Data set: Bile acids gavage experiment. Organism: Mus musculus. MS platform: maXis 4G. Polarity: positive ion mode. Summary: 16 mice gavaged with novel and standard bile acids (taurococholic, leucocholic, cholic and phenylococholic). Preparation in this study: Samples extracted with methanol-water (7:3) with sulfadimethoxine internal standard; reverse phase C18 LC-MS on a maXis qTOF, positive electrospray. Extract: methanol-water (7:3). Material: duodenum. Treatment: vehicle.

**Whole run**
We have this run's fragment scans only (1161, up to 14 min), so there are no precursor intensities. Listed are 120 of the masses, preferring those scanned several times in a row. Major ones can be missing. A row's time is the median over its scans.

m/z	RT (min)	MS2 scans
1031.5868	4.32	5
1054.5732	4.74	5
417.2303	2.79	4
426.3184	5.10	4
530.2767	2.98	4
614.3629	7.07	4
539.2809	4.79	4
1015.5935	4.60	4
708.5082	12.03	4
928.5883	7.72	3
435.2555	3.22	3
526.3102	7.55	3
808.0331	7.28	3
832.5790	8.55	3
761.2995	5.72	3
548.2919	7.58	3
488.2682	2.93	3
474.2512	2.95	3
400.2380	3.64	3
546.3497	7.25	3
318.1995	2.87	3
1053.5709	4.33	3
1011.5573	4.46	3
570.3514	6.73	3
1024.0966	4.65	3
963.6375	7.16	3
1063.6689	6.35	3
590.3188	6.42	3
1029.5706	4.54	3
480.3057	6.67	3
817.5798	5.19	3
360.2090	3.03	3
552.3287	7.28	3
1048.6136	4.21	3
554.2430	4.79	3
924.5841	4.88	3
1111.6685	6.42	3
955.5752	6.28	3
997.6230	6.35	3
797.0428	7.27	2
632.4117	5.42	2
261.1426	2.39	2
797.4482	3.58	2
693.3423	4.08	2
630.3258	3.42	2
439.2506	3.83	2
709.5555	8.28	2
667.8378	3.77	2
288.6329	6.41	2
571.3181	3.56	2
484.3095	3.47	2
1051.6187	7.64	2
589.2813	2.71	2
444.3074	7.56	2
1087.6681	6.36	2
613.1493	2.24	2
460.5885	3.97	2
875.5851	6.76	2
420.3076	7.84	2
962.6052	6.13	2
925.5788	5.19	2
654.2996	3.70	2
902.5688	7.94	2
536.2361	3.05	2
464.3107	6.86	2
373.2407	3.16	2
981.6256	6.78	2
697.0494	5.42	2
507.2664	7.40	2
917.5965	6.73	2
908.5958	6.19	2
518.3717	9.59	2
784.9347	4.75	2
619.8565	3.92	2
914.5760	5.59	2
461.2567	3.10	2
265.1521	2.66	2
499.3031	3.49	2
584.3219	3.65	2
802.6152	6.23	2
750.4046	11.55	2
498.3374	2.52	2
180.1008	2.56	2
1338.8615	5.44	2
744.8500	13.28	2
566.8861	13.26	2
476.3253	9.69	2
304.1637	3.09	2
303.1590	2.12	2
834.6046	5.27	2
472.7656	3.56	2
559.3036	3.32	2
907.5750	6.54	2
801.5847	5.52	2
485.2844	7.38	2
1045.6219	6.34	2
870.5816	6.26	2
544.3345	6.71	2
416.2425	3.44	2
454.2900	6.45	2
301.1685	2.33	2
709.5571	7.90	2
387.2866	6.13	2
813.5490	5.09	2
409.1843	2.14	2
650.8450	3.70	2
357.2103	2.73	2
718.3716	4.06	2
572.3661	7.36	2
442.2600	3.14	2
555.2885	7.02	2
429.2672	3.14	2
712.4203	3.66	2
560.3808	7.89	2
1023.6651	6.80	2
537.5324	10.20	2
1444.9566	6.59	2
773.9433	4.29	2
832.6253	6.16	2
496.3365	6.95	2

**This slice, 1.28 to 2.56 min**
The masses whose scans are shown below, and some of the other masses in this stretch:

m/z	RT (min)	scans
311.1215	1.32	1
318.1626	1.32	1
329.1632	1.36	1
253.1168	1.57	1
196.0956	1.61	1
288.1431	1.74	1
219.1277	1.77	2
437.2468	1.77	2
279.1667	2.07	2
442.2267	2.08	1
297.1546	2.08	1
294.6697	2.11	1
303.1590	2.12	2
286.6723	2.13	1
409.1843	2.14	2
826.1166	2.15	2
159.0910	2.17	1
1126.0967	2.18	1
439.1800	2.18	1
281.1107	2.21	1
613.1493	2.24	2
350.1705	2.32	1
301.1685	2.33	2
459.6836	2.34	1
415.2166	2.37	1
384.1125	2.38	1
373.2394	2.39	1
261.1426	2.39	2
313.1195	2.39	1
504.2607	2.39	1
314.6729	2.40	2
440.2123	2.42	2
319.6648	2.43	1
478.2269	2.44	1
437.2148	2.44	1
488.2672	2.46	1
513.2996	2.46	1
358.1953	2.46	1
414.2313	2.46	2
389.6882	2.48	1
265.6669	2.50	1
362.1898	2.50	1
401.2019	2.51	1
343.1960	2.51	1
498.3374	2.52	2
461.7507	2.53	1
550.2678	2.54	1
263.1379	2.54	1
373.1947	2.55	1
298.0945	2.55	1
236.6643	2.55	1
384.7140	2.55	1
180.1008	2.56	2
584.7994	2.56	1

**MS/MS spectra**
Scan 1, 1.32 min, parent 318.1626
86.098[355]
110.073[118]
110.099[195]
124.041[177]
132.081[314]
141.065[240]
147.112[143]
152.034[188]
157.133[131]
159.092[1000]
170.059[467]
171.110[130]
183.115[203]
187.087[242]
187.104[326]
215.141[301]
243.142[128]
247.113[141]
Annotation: Low-mass fragments fit 147.112 C6H15N2O2+.

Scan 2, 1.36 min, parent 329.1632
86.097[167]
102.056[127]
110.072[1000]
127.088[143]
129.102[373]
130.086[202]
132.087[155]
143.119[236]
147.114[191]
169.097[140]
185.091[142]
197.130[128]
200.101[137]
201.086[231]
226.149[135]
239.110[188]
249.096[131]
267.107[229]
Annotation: Low-mass fragments fit 129.102 C6H13N2O+, 86.097 C5H12N+. Often a marker: 86.097 (leucine or isoleucine immonium); isomers are possible.

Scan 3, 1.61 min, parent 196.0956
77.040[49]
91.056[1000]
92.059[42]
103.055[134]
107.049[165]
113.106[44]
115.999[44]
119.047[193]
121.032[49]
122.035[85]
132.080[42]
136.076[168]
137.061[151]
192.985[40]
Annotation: Ion formula probably C10H14NO3+. The call may need more than this one scan.

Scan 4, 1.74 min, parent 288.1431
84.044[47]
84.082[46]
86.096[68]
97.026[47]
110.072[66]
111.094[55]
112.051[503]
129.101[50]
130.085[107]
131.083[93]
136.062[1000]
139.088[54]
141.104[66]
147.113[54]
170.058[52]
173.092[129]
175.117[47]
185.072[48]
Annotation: Low-mass fragments fit 86.096 C5H12N+.

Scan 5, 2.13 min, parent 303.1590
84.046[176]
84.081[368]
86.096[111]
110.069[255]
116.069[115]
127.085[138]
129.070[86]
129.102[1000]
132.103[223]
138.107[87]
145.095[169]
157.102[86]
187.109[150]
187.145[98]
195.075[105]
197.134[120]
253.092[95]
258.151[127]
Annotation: Low-mass fragments fit 157.102 C12H13+, 129.070 C10H9+, 86.096 C5H12N+, 84.081 C5H10N+. Often a marker: 84.081 (lysine or pipecolate immonium); isomers are possible.

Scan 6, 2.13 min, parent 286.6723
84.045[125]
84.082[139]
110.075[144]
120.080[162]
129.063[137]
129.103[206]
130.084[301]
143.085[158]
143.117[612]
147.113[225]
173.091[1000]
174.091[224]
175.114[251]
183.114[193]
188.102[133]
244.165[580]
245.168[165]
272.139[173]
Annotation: Not annotated.

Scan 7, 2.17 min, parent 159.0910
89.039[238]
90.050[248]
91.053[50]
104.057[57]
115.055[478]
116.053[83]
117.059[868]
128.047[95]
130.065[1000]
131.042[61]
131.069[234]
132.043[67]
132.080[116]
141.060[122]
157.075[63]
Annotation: Ion C10H11N2+, likely [M+H]+ of C10H10N2; structure open. A better scan would help confirm this.
Annotated peaks: 89.039 C7H5+ loss of C3H6N2; 115.055 C9H7+ loss of CH4N2; 130.065 C9H8N+ loss of CH3N; 132.080 C9H10N+ loss of HCN
Candidates for C10H10N2 [M+H]+, with the chance of each: Nicotyrine, Cn1cccc1-c1cccnc1 0.09; 1,5-Naphthalenediamine, Nc1cccc2c(N)cccc12 0.05; 2-methyl-8-quinolinamine, Cc1ccc2cccc(N)c2n1 0.04; other 0.82

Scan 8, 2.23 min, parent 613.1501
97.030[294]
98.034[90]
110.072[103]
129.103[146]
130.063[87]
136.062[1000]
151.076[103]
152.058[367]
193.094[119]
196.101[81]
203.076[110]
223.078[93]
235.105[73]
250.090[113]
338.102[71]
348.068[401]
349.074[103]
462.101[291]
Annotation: Ion formula probably C20H26N10O11P+. A better scan would help confirm this.
Annotated peaks: 136.062 C5H6N5+; 151.076 C9H11O2+; 203.076 C6H11N4O4+
Candidates for C20H25N10O11P [M+H]+, with the chance of each: Nc1nc2c(ncn2C2OC(COP(=O)(O)OC3C(CO)OC(n4cnc5c(N)ncnc54)C3O)C(O)C2O)c(=O)[nH]1 0.13; Nc1nc2c(ncn2C2OC(CO)C(OP(=O)(O)OCC3OC(n4cnc5c(N)ncnc54)C(O)C3O)C2O)c(=O)[nH]1 0.12; Nc1nc2c(ncn2C2OC(CO)C(O)C2OP(=O)(O)OCC2OC(n3cnc4c(N)ncnc43)C(O)C2O)c(=O)[nH]1 0.08; other 0.67

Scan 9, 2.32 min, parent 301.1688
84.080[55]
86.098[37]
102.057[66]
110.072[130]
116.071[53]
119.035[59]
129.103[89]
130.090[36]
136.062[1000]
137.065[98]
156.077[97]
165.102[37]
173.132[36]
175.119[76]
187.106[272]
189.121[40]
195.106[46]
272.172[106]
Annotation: Low-mass fragments fit 116.071 C5H10NO2+, 84.080 C5H10N+.

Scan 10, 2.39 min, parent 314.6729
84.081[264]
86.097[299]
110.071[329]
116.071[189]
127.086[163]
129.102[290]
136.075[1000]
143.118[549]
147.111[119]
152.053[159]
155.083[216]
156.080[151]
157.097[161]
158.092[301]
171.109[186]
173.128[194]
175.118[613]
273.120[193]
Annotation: Low-mass fragments fit 110.071 C5H8N3+, 86.097 C5H12N+, 84.081 C5H10N+. Often a marker: 110.071 (histidine immonium), 86.097 (leucine or isoleucine immonium), 84.081 (lysine or pipecolate immonium); isomers are possible.

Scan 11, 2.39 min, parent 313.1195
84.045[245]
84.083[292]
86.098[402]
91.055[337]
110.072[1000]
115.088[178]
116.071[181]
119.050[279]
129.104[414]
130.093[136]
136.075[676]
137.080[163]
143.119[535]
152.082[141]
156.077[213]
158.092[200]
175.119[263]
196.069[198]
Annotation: Ion formula probably C14H21N2O4S+. A better scan would help confirm this.

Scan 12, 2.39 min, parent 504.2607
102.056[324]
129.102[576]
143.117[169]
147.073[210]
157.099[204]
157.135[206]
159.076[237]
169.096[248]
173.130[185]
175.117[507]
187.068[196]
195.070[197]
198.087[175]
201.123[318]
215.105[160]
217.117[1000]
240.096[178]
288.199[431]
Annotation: Not annotated.

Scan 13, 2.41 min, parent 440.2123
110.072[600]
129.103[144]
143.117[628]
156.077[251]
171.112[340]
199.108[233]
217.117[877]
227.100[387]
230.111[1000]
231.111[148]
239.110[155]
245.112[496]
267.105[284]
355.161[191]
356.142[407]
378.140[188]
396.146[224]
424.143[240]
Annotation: Low-mass fragments fit 129.103 C6H13N2O+.

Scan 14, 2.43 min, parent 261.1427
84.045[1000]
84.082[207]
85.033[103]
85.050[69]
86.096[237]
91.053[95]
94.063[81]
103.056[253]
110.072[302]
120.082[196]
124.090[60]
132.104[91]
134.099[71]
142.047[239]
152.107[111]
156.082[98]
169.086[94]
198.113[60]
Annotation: Ion C11H21N2O5+, likely [M+H]+ of C11H20N2O5; structure open.

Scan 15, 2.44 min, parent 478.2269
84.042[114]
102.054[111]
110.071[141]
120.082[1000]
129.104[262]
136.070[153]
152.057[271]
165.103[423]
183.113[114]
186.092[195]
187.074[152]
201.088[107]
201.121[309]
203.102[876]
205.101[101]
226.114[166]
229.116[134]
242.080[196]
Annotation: Ion formula probably C22H32N5O7+.
Annotated peaks: 102.054 C4H8NO2+; 110.071 C5H8N3+; 136.070 C3H10N3O3+; 152.057 C5H6N5O+; 183.113 C9H15N2O2+; 187.074 C12H11O2+; 203.102 C8H15N2O4+; 205.101 C16H13+; 226.114 C5H16N5O5+; 229.116 C8H15N5O3+•; 242.080 C14H12NO3+

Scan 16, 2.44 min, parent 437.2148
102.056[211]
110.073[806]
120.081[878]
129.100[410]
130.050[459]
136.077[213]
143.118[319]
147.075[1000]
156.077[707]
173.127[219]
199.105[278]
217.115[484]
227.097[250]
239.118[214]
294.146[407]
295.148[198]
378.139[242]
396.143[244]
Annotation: Low-mass fragments fit 147.075 C5H11N2O3+, 143.118 C7H15N2O+, 130.050 C5H8NO3+, 120.081 C8H10N+. Often a marker: 120.081 (phenylalanine immonium); isomers are possible.

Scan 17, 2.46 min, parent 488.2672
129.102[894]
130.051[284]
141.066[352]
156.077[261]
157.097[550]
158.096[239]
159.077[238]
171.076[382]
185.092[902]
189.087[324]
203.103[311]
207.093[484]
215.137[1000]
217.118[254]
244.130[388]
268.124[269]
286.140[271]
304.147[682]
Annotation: Low-mass fragments fit 171.076 C7H11N2O3+, 158.096 C11H12N+.

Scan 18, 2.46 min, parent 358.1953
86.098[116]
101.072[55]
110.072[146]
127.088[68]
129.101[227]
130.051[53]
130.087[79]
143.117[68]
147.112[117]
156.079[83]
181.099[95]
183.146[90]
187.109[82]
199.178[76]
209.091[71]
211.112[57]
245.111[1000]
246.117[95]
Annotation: Ion formula probably C16H28N3O6+.

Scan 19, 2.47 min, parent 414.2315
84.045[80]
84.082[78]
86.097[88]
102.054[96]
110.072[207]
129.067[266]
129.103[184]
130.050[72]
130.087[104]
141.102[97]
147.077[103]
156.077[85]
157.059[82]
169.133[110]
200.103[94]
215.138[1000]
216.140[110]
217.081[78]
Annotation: Ion C18H32N5O6+, likely [M+H]+ of C18H31N5O6; structure open.
Annotated peaks: 84.045 C4H6NO+; 102.054 C4H8NO2+; 130.050 C5H8NO3+; 141.102 C7H13N2O+; 147.077 C5H11N2O3+; 156.077 C6H10N3O2+; 169.133 C9H17N2O+; 200.103 C8H14N3O3+; 215.138 C10H19N2O3+; 217.081 C8H13N2O5+
Candidates for C18H31N5O6 [M+H]+, with the chance of each: CC(NC(=O)C(N)CCC(N)=O)C(=O)N1CCCC1C(=O)NC(C(=O)O)C(C)C (in silico) 0.08; CC(N)C(=O)NC(CCC(N)=O)C(=O)N1CCCC1C(=O)NC(C(=O)O)C(C)C (in silico) 0.06; other 0.86

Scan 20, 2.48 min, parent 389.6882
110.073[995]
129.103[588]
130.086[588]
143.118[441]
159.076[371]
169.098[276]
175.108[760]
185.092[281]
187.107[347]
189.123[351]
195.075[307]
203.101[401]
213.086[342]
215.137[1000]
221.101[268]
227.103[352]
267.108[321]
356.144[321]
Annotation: Low-mass fragments fit 143.118 C7H15N2O+, 129.103 C6H13N2O+.

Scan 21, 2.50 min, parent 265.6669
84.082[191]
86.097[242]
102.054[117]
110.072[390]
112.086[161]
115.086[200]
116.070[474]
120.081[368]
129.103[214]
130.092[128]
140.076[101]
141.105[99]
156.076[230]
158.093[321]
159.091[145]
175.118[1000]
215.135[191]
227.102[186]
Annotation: Unknown.

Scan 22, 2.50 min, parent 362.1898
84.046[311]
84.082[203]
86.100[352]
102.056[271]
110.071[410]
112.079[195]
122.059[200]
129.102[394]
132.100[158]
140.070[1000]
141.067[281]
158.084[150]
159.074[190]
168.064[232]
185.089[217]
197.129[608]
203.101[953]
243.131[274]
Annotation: Ion C15H28N3O7+, likely [M+H]+ of C15H27N3O7; structure open.

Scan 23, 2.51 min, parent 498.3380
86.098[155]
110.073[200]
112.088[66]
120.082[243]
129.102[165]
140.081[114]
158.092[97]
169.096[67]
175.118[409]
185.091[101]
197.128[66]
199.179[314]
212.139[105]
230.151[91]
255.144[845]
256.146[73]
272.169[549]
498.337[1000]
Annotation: Ion C23H44N7O5+, likely [M+H]+ of C23H43N7O5; structure open.
Annotated peaks: 129.102 C6H13N2O+; 140.081 C6H10N3O+; 158.092 C6H12N3O2+; 169.096 C8H13N2O2+; 175.118 C6H15N4O2+; 185.091 C8H13N2O3+; 197.128 C10H17N2O2+; 199.179 C11H23N2O+; 212.139 C10H18N3O2+; 255.144 C11H19N4O3+; 498.337 C23H44N7O5+ (precursor)
Candidates for C23H43N7O5 [M+H]+, with the chance of each: CCC(C)C(N)C(=O)NC(C(=O)N1CCCC1C(=O)NC(CCCNC(=N)N)C(=O)O)C(C)CC (in silico) 0.05; CCC(C)C(NC(=O)C(N)CC(C)C)C(=O)N1CCCC1C(=O)NC(CCCNC(=N)N)C(=O)O (in silico) 0.03; CCC(C)C(N)C(=O)NC(CC(C)C)C(=O)N1CCCC1C(=O)NC(CCCNC(=N)N)C(=O)O (in silico) 0.03; other 0.89

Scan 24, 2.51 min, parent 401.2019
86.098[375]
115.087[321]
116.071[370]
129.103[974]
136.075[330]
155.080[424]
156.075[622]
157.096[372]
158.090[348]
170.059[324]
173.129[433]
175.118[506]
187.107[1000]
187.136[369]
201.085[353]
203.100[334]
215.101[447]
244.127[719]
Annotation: Low-mass fragments fit 115.087 C5H11N2O+.

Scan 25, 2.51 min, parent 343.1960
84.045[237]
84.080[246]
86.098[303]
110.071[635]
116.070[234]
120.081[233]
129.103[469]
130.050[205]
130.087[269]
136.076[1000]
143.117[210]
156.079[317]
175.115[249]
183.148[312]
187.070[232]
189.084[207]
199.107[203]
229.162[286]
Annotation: Low-mass fragments fit 136.076 C8H10NO+, 130.050 C5H8NO3+, 120.081 C8H10N+, 116.070 C5H10NO2+, 84.080 C5H10N+. Often a marker: 136.076 (tyrosine immonium), 120.081 (phenylalanine immonium), 84.080 (lysine or pipecolate immonium); isomers are possible.

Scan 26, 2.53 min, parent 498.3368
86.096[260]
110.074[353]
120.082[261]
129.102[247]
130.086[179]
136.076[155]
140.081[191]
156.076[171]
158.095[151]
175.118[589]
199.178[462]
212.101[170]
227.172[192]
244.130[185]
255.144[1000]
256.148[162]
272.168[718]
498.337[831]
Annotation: Ion C23H44N7O5+, likely [M+H]+ of C23H43N7O5; structure open. A better scan would help confirm this.
Annotated peaks: 86.096 C5H12N+; 129.102 C6H13N2O+; 130.086 C6H12NO2+; 140.081 C6H10N3O+; 156.076 C6H10N3O2+; 158.095 C11H12N+; 175.118 C6H15N4O2+; 212.101 C7H12N6O2+•; 255.144 C11H19N4O3+; 498.337 C23H44N7O5+ (precursor)

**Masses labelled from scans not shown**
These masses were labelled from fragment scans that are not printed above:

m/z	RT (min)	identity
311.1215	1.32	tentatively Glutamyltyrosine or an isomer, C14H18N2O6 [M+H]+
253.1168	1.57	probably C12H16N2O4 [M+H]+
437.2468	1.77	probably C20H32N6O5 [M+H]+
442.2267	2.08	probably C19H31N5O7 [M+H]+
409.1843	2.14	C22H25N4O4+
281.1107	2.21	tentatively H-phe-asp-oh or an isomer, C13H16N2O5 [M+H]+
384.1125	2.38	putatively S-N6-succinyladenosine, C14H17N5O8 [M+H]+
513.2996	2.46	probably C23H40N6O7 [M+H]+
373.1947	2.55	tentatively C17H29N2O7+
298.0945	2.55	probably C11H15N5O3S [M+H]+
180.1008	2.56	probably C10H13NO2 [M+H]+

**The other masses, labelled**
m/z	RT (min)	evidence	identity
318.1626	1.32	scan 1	unassigned
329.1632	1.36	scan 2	unassigned
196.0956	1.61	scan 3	tentatively C10H14NO3+
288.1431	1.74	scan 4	unassigned
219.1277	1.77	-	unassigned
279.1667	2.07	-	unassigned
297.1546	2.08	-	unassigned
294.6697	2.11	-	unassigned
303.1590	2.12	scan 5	unassigned
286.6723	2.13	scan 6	unassigned
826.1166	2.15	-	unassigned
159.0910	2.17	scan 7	probably C10H10N2 [M+H]+
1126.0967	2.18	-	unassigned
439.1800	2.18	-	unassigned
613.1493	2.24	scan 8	tentatively C20H26N10O11P+
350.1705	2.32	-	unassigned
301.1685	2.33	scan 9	unassigned
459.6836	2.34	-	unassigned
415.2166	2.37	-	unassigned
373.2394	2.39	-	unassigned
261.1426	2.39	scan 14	probably C11H20N2O5 [M+H]+
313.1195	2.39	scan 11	tentatively C14H21N2O4S+
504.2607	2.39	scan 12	unassigned
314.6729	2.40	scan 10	unassigned
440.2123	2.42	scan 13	unassigned
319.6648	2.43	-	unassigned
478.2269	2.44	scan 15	tentatively C22H32N5O7+
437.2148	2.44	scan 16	unassigned
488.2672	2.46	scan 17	unassigned
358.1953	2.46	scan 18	tentatively C16H28N3O6+
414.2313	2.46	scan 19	probably C18H31N5O6 [M+H]+
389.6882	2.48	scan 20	unassigned
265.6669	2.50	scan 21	unassigned
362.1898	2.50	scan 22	probably C15H27N3O7 [M+H]+
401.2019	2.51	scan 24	unassigned
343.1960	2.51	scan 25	unassigned
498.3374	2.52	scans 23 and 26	probably C23H43N7O5 [M+H]+
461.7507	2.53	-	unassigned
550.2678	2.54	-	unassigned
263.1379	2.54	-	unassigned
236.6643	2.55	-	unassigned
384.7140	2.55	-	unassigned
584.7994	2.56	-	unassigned